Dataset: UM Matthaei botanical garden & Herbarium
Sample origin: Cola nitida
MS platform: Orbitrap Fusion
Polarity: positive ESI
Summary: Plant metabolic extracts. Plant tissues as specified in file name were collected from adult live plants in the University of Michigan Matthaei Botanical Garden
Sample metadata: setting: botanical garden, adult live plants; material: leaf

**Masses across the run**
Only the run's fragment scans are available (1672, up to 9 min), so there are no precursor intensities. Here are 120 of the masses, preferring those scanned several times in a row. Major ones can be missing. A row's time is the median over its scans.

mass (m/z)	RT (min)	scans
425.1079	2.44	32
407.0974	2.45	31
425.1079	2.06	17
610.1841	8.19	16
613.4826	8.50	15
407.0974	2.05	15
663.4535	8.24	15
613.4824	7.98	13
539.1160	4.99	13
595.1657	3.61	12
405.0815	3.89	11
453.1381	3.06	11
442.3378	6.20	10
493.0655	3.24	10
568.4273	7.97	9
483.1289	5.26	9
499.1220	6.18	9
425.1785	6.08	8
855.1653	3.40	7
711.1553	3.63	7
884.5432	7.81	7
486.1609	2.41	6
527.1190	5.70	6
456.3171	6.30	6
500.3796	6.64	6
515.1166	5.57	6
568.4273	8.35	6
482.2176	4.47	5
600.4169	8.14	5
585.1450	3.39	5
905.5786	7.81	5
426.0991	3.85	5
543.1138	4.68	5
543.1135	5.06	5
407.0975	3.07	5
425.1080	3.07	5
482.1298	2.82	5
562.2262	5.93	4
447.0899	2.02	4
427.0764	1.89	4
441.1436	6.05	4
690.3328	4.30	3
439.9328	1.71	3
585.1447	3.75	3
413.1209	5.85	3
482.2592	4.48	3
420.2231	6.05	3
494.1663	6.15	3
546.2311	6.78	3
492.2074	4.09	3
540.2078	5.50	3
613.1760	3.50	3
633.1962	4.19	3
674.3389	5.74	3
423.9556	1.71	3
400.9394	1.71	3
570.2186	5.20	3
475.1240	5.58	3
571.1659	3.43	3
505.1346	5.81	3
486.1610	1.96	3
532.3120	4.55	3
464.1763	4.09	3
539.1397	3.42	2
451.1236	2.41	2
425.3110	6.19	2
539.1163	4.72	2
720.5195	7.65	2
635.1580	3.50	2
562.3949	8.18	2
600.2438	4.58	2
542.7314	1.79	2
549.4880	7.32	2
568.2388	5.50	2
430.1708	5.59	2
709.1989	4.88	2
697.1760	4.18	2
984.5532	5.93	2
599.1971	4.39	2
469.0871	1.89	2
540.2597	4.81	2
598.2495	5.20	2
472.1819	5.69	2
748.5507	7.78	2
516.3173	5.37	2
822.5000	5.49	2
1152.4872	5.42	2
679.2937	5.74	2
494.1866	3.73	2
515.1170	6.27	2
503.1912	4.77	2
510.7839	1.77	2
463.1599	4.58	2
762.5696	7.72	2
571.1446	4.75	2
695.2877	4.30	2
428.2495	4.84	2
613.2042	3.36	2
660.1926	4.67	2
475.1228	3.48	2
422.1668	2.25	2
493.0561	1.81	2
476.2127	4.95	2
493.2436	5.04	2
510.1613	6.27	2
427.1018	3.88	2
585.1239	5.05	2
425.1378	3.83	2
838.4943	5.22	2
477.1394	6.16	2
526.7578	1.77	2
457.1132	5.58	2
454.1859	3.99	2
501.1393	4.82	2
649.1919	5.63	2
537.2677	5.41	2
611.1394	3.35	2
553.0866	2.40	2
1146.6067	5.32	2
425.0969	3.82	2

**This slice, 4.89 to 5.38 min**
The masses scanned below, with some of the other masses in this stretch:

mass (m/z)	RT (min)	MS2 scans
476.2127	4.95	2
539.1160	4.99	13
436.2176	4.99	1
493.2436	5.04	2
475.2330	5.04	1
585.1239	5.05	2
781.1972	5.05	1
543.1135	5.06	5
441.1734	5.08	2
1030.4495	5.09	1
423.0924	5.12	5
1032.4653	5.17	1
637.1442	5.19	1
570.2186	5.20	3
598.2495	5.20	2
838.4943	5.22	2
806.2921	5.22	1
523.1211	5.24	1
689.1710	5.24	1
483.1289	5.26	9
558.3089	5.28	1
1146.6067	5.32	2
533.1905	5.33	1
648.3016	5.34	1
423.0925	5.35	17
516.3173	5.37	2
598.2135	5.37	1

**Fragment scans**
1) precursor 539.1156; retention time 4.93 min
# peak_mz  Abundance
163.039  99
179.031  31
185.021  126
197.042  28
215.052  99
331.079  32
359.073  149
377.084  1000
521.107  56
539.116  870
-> Neutral formula C25H24O12 ([M+Na]+); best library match Isochlorogenic acid A, SMILES C(=CC(=O)OC1CC(O)(C(=O)O)CC(OC(=O)C=Cc2ccc(O)c(O)c2)C1O)c1ccc(O)c(O)c1. Compound class: Organic oxygen compounds / Organooxygen compounds.
Peak assignments: 539.116 = C25H24NaO12+ precursor | 521.107 = C25H22NaO11+ loss of H2O | 377.084 = C16H18NaO9+ | 359.073 = C16H16NaO8+ | 331.079 = C15H16NaO7+ | 215.052 = C7H12NaO6+ | 197.042 = C7H10NaO5+ | 185.021 = C9H6NaO3+ | 179.031 = C7H8NaO4+ | 163.039 = C9H7O3+ caffeoyl acylium

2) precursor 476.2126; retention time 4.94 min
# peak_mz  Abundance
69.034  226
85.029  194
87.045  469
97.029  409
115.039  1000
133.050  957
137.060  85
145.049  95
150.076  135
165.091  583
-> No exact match. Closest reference: a known compound, CC(C)=CCc1cc(OC2OC(COC3OCC(O)(CO)C3O)C(O)C(O)C2O)ccc1O ([M+NH4]+ 490.2283), shifted by -14.0157 (-CH2). Formula C21H30O11, [M+NH4]+. Reads as one CH2 fewer (demethylated form or lower homolog). The scaffold is a hypothesis.
Peak assignments: 165.091 = C10H13O2+ | 150.076 = C5H12NO4+ | 145.049 = C6H9O4+ | 133.050 = C5H9O4+ | 115.039 = C5H7O3+ | 97.029 = C5H5O2+ | 87.045 = C4H7O2+ | 85.029 = C4H5O2+ | 69.034 = C4H5O+

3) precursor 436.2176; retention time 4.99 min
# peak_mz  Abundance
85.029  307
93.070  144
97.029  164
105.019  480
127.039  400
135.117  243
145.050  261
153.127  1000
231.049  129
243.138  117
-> Likely formula C19H30O10 ([M+NH4]+, ion C19H34NO10+). Estimated probability 0.98.
Peak assignments: 243.138 = C16H19O2+ | 231.049 = C9H11O7+ | 153.127 = C10H17O+ | 145.050 = C6H9O4+ | 135.117 = C10H15+ | 127.039 = C6H7O3+ | 105.019 = C3H5O4+ | 97.029 = C5H5O2+ | 93.070 = C7H9+ | 85.029 = C4H5O2+

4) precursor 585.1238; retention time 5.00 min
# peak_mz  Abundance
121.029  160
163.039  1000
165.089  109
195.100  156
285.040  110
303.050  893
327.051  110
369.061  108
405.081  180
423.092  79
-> Likely formula C28H24O14 ([M+H]+, ion C28H25O14+). Estimated probability 0.96. Class: Benzopyrans.
Peak assignments: 423.092 = C19H19O11+ | 405.081 = C19H17O10+ | 369.061 = C19H13O8+ | 327.051 = C17H11O7+ | 303.050 = C15H11O7+ | 285.040 = C15H9O6+ | 163.039 = C9H7O3+ | 121.029 = C7H5O2+
Possible structures for C28H24O14 [M+H]+ (probability): 0.07 O=C(C=Cc1ccc(O)c(O)c1)OCC1OC(c2c(O)cc3oc4cc(O)c(O)cc4c(=O)c3c2O)C(O)C(O)C1O (in silico) | 0.06 O=C(C=Cc1ccc(O)c(O)c1)OC1C(c2c(O)cc3oc4cc(O)c(O)cc4c(=O)c3c2O)OC(CO)C(O)C1O | 0.05 O=C(C=Cc1ccc(O)c(O)c1)OC1C(O)C(CO)OC(c2c(O)cc3oc4cc(O)c(O)cc4c(=O)c3c2O)C1O | 0.03 O=C(C=Cc1ccc(O)c(O)c1)Oc1cc2oc3cc(O)c(O)cc3c(=O)c2c(O)c1C1OC(CO)C(O)C(O)C1O | 0.79 none of these

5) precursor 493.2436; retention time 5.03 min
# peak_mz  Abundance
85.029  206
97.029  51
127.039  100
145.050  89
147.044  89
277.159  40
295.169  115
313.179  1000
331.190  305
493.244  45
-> Ion formula probably C26H37O9+. Estimated probability 0.78.
Peak assignments: 493.244 = C26H37O9+ precursor | 331.190 = C20H27O4+ | 313.179 = C20H25O3+ | 295.169 = C20H23O2+ | 147.044 = C9H7O2+ | 145.050 = C6H9O4+ | 127.039 = C6H7O3+ | 97.029 = C5H5O2+ | 85.029 = C4H5O2+

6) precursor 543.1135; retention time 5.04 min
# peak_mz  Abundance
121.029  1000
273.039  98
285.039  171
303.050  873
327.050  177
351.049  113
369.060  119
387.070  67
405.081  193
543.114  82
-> Likely formula C26H22O13 ([M+H]+, ion C26H23O13+). Estimated probability 0.99. Class: Benzopyrans.
Peak assignments: 543.114 = C26H23O13+ precursor | 405.081 = C19H17O10+ | 387.070 = C19H15O9+ | 369.060 = C19H13O8+ | 327.050 = C17H11O7+ | 303.050 = C15H11O7+ | 285.039 = C15H9O6+ | 273.039 = C14H9O6+ | 121.029 = C7H5O2+
Possible structures for C26H22O13 [M+H]+ (probability): 0.44 muraxanthone, O=C(OC1C(c2c(O)cc3oc4cc(O)c(O)cc4c(=O)c3c2O)OC(CO)C(O)C1O)c1ccc(O)cc1 | 0.56 none of these

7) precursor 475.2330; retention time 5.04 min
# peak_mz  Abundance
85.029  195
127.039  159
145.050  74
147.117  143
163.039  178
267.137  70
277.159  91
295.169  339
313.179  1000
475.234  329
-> Ion formula probably C26H35O8+. Estimated probability 0.81.
Peak assignments: 475.234 = C26H35O8+ precursor | 313.179 = C20H25O3+ | 277.159 = C20H21O+ | 163.039 = C9H7O3+ | 147.117 = C11H15+ | 145.050 = C6H9O4+ | 127.039 = C6H7O3+ | 85.029 = C4H5O2+

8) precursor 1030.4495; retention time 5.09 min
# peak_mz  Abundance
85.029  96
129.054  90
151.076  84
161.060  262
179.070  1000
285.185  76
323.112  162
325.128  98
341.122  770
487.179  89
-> Ion formula probably C46H73NNaO23+. Another ion of the same compound would help confirm this. Estimated probability 0.84.
Peak assignments: 487.179 = C20H32NaO12+ | 325.128 = C16H21O7+ | 323.112 = C16H19O7+ | 285.185 = C19H25O2+ | 179.070 = C10H11O3+ | 161.060 = C10H9O2+ | 151.076 = C9H11O2+ | 129.054 = C6H9O3+ | 85.029 = C4H5O2+

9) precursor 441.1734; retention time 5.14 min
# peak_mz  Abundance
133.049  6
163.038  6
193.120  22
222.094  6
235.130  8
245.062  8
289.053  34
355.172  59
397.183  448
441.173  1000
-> Likely formula C19H30O10 ([M+Na]+, ion C19H30NaO10+). Estimated probability 0.99.
Peak assignments: 441.173 = C19H30NaO10+ precursor | 397.183 = C18H30NaO8+ loss of CO2 | 355.172 = C16H28NaO7+ loss of C3H2O3 | 289.053 = C9H14NaO9+ | 193.120 = C10H18NaO2+

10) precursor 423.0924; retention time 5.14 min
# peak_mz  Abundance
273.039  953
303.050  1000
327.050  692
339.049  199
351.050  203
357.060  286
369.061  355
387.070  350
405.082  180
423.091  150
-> C19H18O11, seen as [M+H]+. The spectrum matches Mangiferin, O=c1c2cc(O)c(O)cc2oc2cc(O)c(C3OC(CO)C(O)C(O)C3O)c(O)c12 (MSI level 2). Isomers are not excluded. (Benzopyrans).
Peak assignments: 423.091 = C19H19O11+ precursor | 405.082 = C19H17O10+ loss of H2O | 369.061 = C19H13O8+ loss of 3 H2O | 357.060 = C18H13O8+ | 351.050 = C19H11O7+ | 327.050 = C17H11O7+ | 303.050 = C15H11O7+ | 273.039 = C14H9O6+

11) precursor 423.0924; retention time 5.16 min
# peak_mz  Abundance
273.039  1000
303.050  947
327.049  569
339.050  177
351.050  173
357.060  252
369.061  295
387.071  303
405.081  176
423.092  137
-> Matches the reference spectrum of Mangiferin. Formula C19H18O11, ion [M+H]+, structure o1c2cc(O)c(O)cc2c(=O)c2c(O)c(C3OC(CO)C(O)C(O)C3O)c(O)cc12.
Peak assignments: 423.092 = C19H19O11+ precursor | 387.071 = C19H15O9+ loss of 2 H2O | 369.061 = C19H13O8+ loss of 3 H2O | 357.060 = C18H13O8+ | 351.050 = C19H11O7+ | 339.050 = C18H11O7+ | 327.049 = C17H11O7+ | 303.050 = C15H11O7+ | 273.039 = C14H9O6+

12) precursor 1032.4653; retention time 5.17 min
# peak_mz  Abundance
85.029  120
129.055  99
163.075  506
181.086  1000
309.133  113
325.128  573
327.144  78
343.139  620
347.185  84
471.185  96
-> By mass alone: 129.055 C6H9O3+, 85.029 C4H5O2+. No confident formula. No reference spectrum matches.

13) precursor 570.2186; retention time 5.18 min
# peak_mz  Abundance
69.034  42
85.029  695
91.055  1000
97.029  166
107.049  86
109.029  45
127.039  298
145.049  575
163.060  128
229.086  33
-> [M+NH4]+ of C26H32O13; a weak lead is O=C(OCc1ccccc1)c1ccccc1OC1OC(COC2OC(CO)C(O)C(O)C2O)C(O)C(O)C1O or something close to it. Estimated probability 0.52.
Peak assignments: 163.060 = C6H11O5+ | 145.049 = C6H9O4+ | 127.039 = C6H7O3+ | 109.029 = C6H5O2+ | 107.049 = C7H7O+ | 97.029 = C5H5O2+ | 91.055 = C7H7+ | 85.029 = C4H5O2+ | 69.034 = C4H5O+
Possible structures for C26H32O13 [M+NH4]+ (probability): 0.18 O=C(OCc1ccccc1)c1ccccc1OC1OC(COC2OC(CO)C(O)C(O)C2O)C(O)C(O)C1O | 0.82 none of these

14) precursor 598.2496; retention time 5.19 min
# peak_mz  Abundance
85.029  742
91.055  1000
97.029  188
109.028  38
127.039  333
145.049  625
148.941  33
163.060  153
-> Likely formula C28H36O13 ([M+NH4]+, ion C28H40NO13+). Estimated probability 0.99.
Peak assignments: 163.060 = C6H11O5+ | 145.049 = C6H9O4+ | 127.039 = C6H7O3+ | 97.029 = C5H5O2+ | 91.055 = C7H7+ | 85.029 = C4H5O2+

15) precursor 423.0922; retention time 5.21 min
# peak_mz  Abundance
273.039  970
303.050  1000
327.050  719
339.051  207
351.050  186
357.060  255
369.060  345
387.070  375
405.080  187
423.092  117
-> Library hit: Mangiferin; C19H18O11; [M+H]+; O=c1c2cc(O)c(O)cc2oc2cc(O)c(C3OC(CO)C(O)C(O)C3O)c(O)c12. Belongs to Organoheterocyclic compounds / Benzopyrans.
Peak assignments: 423.092 = C19H19O11+ precursor | 387.070 = C19H15O9+ loss of 2 H2O | 357.060 = C18H13O8+ | 351.050 = C19H11O7+ | 339.051 = C18H11O7+ | 327.050 = C17H11O7+ | 303.050 = C15H11O7+ | 273.039 = C14H9O6+

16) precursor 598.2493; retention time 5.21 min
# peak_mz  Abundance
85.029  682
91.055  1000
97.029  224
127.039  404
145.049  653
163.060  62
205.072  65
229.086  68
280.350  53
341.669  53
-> Likely formula C28H36O13 ([M+NH4]+, ion C28H40NO13+). Estimated probability 0.99.
Peak assignments: 229.086 = C14H13O3+ | 163.060 = C6H11O5+ | 145.049 = C6H9O4+ | 127.039 = C6H7O3+ | 97.029 = C5H5O2+ | 91.055 = C7H7+ | 85.029 = C4H5O2+

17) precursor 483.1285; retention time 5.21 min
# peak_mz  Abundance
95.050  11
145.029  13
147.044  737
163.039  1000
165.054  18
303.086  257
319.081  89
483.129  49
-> Composition C25H23O10+; not identified further. Estimated probability 1.00.
Peak assignments: 483.129 = C25H23O10+ precursor | 319.081 = C16H15O7+ | 303.086 = C16H15O6+ | 163.039 = C9H7O3+ | 147.044 = C9H7O2+

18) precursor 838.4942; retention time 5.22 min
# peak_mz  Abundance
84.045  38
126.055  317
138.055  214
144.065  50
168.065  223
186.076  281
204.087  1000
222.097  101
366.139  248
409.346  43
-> Composition C44H72NO14+; not identified further. Estimated probability 0.94.
Peak assignments: 409.346 = C29H45O+ | 366.139 = C14H24NO10+ | 222.097 = C8H16NO6+ | 204.087 = C8H14NO5+ | 186.076 = C8H12NO4+ | 168.065 = C8H10NO3+ | 144.065 = C6H10NO3+ | 138.055 = C7H8NO2+ | 126.055 = C6H8NO2+

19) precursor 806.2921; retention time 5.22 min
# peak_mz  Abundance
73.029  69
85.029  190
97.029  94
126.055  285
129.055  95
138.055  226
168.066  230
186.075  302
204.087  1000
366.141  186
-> Composition C31H52NO23+; not identified further. Estimated probability 0.91. Class: Organooxygen compounds.
Peak assignments: 366.141 = C14H24NO10+ | 204.087 = C8H14NO5+ | 168.066 = C8H10NO3+ | 138.055 = C7H8NO2+ | 129.055 = C6H9O3+ | 126.055 = C6H8NO2+ | 97.029 = C5H5O2+ | 85.029 = C4H5O2+ | 73.029 = C3H5O2+

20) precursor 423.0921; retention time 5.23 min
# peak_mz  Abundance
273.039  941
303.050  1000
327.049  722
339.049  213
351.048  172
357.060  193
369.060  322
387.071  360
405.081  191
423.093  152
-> Mangiferin, C19H18O11, [M+H]+, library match (level 2). SMILES O=c1c2cc(O)c(O)cc2oc2cc(O)c(C3OC(CO)C(O)C(O)C3O)c(O)c12 No standard was run, so an isomer is possible.
Peak assignments: 423.093 = C19H19O11+ precursor | 405.081 = C19H17O10+ loss of H2O | 387.071 = C19H15O9+ loss of 2 H2O | 369.060 = C19H13O8+ loss of 3 H2O | 303.050 = C15H11O7+ | 273.039 = C14H9O6+

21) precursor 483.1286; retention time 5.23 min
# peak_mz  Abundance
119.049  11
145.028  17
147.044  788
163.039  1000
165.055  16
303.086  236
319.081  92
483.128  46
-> Composition C25H23O10+; not identified further. Estimated probability 1.00.
Peak assignments: 483.128 = C25H23O10+ precursor | 319.081 = C16H15O7+ | 303.086 = C16H15O6+ | 163.039 = C9H7O3+ | 147.044 = C9H7O2+

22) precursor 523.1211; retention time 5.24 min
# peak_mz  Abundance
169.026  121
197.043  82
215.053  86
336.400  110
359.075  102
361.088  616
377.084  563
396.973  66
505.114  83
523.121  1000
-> Composition C25H24NaO11+; not identified further. Estimated probability 0.99. Class: Organooxygen compounds.
Peak assignments: 523.121 = C25H24NaO11+ precursor | 377.084 = C16H18NaO9+ | 359.075 = C16H16NaO8+ | 215.053 = C7H12NaO6+ | 197.043 = C7H10NaO5+ | 169.026 = C9H6NaO2+

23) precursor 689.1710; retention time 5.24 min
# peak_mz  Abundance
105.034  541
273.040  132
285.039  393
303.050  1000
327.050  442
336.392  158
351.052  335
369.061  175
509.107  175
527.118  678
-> Likely formula C32H32O17 ([M+H]+, ion C32H33O17+). Estimated probability 0.99. Class: Benzopyrans.
Peak assignments: 527.118 = C26H23O12+ | 369.061 = C19H13O8+ | 351.052 = C19H11O7+ | 327.050 = C17H11O7+ | 303.050 = C15H11O7+ | 285.039 = C15H9O6+ | 273.040 = C14H9O6+ | 105.034 = C7H5O+

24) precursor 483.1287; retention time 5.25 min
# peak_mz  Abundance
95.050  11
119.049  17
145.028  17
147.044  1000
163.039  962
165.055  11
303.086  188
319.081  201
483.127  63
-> Composition C25H23O10+; not identified further. Estimated probability 1.00.
Peak assignments: 483.127 = C25H23O10+ precursor | 319.081 = C16H15O7+ | 303.086 = C16H15O6+ | 163.039 = C9H7O3+ | 147.044 = C9H7O2+

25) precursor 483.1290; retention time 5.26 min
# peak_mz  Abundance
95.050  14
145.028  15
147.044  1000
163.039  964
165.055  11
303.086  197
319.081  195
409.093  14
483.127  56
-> Composition C25H23O10+; not identified further. Estimated probability 1.00.
Peak assignments: 483.127 = C25H23O10+ precursor | 319.081 = C16H15O7+ | 303.086 = C16H15O6+ | 163.039 = C9H7O3+ | 147.044 = C9H7O2+

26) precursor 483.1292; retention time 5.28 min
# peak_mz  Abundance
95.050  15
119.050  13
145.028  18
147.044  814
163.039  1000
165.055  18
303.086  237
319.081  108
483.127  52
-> Composition C25H23O10+; not identified further. Estimated probability 1.00.
Peak assignments: 483.127 = C25H23O10+ precursor | 319.081 = C16H15O7+ | 303.086 = C16H15O6+ | 163.039 = C9H7O3+ | 147.044 = C9H7O2+

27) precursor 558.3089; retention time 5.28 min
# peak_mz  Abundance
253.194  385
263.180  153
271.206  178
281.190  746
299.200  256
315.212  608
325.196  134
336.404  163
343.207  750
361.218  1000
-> Likely formula C32H39N5O4 ([M+H]+, ion C32H40N5O4+). This scan alone may not settle the call. Estimated probability 0.85.
Peak assignments: 325.196 = C25H25+ | 315.212 = C24H27+ | 299.200 = C20H27O2+ | 281.190 = C20H25O+ | 271.206 = C19H27O+ | 263.180 = C20H23+ | 253.194 = C19H25+

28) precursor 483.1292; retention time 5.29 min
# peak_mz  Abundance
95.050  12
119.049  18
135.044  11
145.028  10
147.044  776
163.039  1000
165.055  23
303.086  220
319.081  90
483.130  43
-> Composition C25H23O10+; not identified further. Estimated probability 1.00.
Peak assignments: 483.130 = C25H23O10+ precursor | 319.081 = C16H15O7+ | 303.086 = C16H15O6+ | 163.039 = C9H7O3+ | 147.044 = C9H7O2+

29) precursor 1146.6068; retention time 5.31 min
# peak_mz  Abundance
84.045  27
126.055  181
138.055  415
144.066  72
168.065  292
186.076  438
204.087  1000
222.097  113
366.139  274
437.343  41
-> Composition C56H92NO23+; not identified further. Another ion of the same compound would help confirm this. Estimated probability 0.93.
Peak assignments: 437.343 = C30H45O2+ | 366.139 = C14H24NO10+ | 222.097 = C8H16NO6+ | 204.087 = C8H14NO5+ | 186.076 = C8H12NO4+ | 168.065 = C8H10NO3+ | 144.066 = C6H10NO3+ | 138.055 = C7H8NO2+ | 126.055 = C6H8NO2+

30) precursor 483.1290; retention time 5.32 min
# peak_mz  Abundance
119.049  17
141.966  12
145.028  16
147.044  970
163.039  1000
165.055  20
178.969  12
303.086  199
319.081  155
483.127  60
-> Composition C25H23O10+; not identified further. Estimated probability 1.00.
Peak assignments: 483.127 = C25H23O10+ precursor | 319.081 = C16H15O7+ | 163.039 = C9H7O3+ | 147.044 = C9H7O2+

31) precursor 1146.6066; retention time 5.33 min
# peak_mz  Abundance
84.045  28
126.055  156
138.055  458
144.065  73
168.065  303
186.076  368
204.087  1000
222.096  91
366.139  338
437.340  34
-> Composition C56H92NO23+; not identified further. Another ion of the same compound would help confirm this. Estimated probability 0.95.
Peak assignments: 366.139 = C14H24NO10+ | 204.087 = C8H14NO5+ | 186.076 = C8H12NO4+ | 168.065 = C8H10NO3+ | 144.065 = C6H10NO3+ | 138.055 = C7H8NO2+ | 126.055 = C6H8NO2+

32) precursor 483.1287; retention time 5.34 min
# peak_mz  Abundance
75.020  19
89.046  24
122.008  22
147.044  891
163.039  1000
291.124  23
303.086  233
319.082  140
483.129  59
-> Composition C25H23O10+; not identified further. Estimated probability 1.00.
Peak assignments: 483.129 = C25H23O10+ precursor | 319.082 = C16H15O7+ | 303.086 = C16H15O6+ | 163.039 = C9H7O3+ | 147.044 = C9H7O2+

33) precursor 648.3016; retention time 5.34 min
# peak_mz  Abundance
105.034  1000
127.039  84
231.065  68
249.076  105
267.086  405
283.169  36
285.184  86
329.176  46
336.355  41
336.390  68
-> Ion formula probably C33H46NO12+. Estimated probability 0.84.
Peak assignments: 267.086 = C13H15O6+ | 249.076 = C13H13O5+ | 231.065 = C13H11O4+ | 127.039 = C6H7O3+ | 105.034 = C7H5O+

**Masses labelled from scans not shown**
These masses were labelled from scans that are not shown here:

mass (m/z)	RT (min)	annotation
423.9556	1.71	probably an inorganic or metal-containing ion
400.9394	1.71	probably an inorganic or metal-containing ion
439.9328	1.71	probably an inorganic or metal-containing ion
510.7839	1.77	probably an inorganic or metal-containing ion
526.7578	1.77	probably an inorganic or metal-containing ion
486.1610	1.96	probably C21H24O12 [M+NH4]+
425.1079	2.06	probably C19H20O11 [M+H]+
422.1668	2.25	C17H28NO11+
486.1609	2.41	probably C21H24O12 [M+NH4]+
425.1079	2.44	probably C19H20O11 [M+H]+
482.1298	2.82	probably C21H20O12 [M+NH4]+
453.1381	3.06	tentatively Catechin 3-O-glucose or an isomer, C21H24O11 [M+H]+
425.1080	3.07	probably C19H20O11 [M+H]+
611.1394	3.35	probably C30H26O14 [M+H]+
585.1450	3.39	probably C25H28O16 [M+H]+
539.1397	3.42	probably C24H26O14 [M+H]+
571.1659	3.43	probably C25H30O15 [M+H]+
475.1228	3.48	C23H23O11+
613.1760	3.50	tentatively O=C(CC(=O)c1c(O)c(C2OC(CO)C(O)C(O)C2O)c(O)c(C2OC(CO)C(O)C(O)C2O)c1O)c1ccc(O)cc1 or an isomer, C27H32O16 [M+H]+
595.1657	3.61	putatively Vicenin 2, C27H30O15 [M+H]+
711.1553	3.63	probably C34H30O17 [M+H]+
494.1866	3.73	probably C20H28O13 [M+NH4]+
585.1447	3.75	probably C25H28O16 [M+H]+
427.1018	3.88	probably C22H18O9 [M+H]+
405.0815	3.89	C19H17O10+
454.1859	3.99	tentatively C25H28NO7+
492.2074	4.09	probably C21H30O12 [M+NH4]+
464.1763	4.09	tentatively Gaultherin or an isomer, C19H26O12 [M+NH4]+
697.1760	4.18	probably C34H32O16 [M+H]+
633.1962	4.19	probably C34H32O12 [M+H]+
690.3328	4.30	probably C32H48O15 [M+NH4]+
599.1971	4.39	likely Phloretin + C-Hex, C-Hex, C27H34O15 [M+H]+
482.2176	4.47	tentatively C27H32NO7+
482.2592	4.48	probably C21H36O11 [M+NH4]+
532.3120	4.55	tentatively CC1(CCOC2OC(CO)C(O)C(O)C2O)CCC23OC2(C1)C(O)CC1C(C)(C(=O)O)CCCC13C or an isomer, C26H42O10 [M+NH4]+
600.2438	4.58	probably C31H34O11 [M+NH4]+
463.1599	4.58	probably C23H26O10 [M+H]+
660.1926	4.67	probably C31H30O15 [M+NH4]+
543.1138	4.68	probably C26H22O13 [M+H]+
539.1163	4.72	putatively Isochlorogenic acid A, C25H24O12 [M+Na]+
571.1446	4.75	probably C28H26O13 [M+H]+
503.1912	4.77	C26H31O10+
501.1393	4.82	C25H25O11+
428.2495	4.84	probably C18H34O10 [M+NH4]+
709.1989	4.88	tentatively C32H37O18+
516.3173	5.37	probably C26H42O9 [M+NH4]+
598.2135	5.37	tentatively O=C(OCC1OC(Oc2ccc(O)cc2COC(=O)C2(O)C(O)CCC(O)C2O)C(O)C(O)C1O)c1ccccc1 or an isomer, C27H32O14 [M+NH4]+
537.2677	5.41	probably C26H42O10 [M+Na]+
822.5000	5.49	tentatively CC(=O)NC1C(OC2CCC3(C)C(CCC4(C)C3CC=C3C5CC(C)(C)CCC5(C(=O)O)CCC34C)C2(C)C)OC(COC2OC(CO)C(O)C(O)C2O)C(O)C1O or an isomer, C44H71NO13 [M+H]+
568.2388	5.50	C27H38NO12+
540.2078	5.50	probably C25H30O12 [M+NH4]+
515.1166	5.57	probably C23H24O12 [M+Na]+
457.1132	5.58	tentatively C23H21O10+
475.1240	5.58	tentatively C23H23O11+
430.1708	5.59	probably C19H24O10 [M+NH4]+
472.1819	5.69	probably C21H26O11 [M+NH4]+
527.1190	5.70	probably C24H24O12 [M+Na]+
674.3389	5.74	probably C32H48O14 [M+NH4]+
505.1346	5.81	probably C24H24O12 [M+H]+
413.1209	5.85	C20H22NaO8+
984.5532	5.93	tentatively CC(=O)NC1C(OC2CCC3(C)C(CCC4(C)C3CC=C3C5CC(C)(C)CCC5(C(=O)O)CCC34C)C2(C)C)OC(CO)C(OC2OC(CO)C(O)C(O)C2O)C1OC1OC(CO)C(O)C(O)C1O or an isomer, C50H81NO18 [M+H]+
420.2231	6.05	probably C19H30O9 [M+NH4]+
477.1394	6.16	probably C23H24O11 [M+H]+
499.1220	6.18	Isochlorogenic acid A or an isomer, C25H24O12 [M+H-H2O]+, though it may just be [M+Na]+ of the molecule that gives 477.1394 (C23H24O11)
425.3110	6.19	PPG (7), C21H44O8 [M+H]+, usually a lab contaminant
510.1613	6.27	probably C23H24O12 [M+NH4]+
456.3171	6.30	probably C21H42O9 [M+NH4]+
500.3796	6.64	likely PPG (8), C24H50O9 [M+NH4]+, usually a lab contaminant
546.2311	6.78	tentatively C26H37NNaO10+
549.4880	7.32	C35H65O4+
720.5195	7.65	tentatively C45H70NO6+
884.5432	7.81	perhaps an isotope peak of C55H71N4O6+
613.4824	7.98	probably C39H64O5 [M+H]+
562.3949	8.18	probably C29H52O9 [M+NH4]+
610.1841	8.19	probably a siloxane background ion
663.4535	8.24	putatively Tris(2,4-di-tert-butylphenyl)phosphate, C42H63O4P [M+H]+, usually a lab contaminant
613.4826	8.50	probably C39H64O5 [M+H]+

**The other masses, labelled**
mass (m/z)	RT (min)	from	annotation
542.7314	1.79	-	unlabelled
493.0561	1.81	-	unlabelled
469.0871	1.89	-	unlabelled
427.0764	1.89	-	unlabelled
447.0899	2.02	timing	probably [M+Na]+ of the molecule that gives 425.1079 (C19H20O11)
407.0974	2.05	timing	probably [M+H-H2O]+ of the molecule that gives 425.1079 (C19H20O11)
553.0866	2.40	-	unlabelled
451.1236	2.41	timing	probably [M+H-H2O]+ of the molecule that gives 486.1609 (C21H24O12)
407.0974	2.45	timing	probably [M+H-H2O]+ of the molecule that gives 425.1079 (C19H20O11)
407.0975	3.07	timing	probably [M+H-H2O]+ of the molecule that gives 425.1080 (C19H20O11)
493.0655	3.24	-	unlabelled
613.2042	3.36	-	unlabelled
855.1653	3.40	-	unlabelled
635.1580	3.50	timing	probably [M+Na]+ of the molecule that gives 613.1760 (C27H32O16)
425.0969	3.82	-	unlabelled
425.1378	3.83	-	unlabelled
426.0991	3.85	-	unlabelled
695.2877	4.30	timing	probably [M+Na]+ of the molecule that gives 690.3328 (C32H48O15)
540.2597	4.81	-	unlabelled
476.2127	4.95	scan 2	probably C21H30O11 [M+NH4]+
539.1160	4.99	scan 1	putatively Isochlorogenic acid A, C25H24O12 [M+Na]+
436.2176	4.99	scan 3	probably C19H30O10 [M+NH4]+
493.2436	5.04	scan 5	tentatively C26H37O9+
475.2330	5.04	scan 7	tentatively C26H35O8+
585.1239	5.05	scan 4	probably C28H24O14 [M+H]+
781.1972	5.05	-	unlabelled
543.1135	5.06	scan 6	probably C26H22O13 [M+H]+
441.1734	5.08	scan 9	probably C19H30O10 [M+Na]+
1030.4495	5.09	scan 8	tentatively C46H73NNaO23+
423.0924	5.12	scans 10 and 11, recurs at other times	putatively Mangiferin, C19H18O11 [M+H]+ (perhaps background, or a peak's tail)
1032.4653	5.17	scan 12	unlabelled
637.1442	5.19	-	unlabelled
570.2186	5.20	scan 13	tentatively O=C(OCc1ccccc1)c1ccccc1OC1OC(COC2OC(CO)C(O)C(O)C2O)C(O)C(O)C1O or an isomer, C26H32O13 [M+NH4]+
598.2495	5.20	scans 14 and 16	probably C28H36O13 [M+NH4]+
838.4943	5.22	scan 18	C44H72NO14+
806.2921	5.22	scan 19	C31H52NO23+
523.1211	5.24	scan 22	C25H24NaO11+
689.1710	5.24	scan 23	probably C32H32O17 [M+H]+
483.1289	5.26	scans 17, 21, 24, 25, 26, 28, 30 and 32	C25H23O10+
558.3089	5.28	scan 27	probably C32H39N5O4 [M+H]+
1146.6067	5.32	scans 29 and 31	probably C56H92NO23+
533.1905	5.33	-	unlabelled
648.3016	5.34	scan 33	tentatively C33H46NO12+
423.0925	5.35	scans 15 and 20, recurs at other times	putatively Mangiferin, C19H18O11 [M+H]+ (perhaps background, or a peak's tail)
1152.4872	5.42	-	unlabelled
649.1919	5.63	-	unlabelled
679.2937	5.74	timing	probably [M+Na]+ of the molecule that gives 674.3389 (C32H48O14)
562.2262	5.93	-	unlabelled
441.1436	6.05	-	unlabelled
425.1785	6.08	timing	probably [M+Na]+ of the molecule that gives 420.2231 (C19H30O9)
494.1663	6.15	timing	probably [M+NH4]+ of the molecule that gives 477.1394 (C23H24O11)
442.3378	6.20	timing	probably [M+NH4]+ of the molecule that gives 425.3110 (PPG (7)), usually a lab contaminant
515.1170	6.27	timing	probably [M+Na]+ of the molecule that gives 510.1613 (C23H24O12)
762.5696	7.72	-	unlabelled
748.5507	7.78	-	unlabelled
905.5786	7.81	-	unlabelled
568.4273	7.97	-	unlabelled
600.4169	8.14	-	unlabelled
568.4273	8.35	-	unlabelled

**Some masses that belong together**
- At 2.06 min, 3 masses probably come from one molecule, C19H20O11: 425.1079 [M+H]+, 447.0899 [M+Na]+ and 407.0974 [M+H-H2O]+.
- At 2.41 min, 2 masses probably come from one molecule, C21H24O12: 486.1609 [M+NH4]+ and 451.1236 [M+H-H2O]+.
- At 2.44 min, 2 masses probably come from one molecule, C19H20O11: 425.1079 [M+H]+ and 407.0974 [M+H-H2O]+.
- At 3.07 min, 2 masses probably come from one molecule, C19H20O11: 425.1080 [M+H]+ and 407.0975 [M+H-H2O]+.
- At 3.50 min, 2 masses probably come from one molecule, tentatively O=C(CC(=O)c1c(O)c(C2OC(CO)C(O)C(O)C2O)c(O)c(C2OC(CO)C(O)C(O)C2O)c1O)c1ccc(O)cc1 or an isomer (C27H32O16): 613.1760 [M+H]+ and 635.1580 [M+Na]+.
- At 4.30 min, 2 masses probably come from one molecule, C32H48O15: 690.3328 [M+NH4]+ and 695.2877 [M+Na]+.
- At 5.74 min, 2 masses probably come from one molecule, C32H48O14: 674.3389 [M+NH4]+ and 679.2937 [M+Na]+.
- At 6.05 min, 2 masses probably come from one molecule, C19H30O9: 420.2231 [M+NH4]+ and 425.1785 [M+Na]+.
- At 6.16 min, 2 masses probably come from one molecule, C23H24O11: 477.1394 [M+H]+ and 494.1663 [M+NH4]+.
- At 6.19 min, 2 masses probably come from one molecule, PPG (7) (C21H44O8), usually a lab contaminant: 425.3110 [M+H]+ and 442.3378 [M+NH4]+.
- At 6.27 min, 2 masses probably come from one molecule, C23H24O12: 510.1613 [M+NH4]+ and 515.1170 [M+Na]+.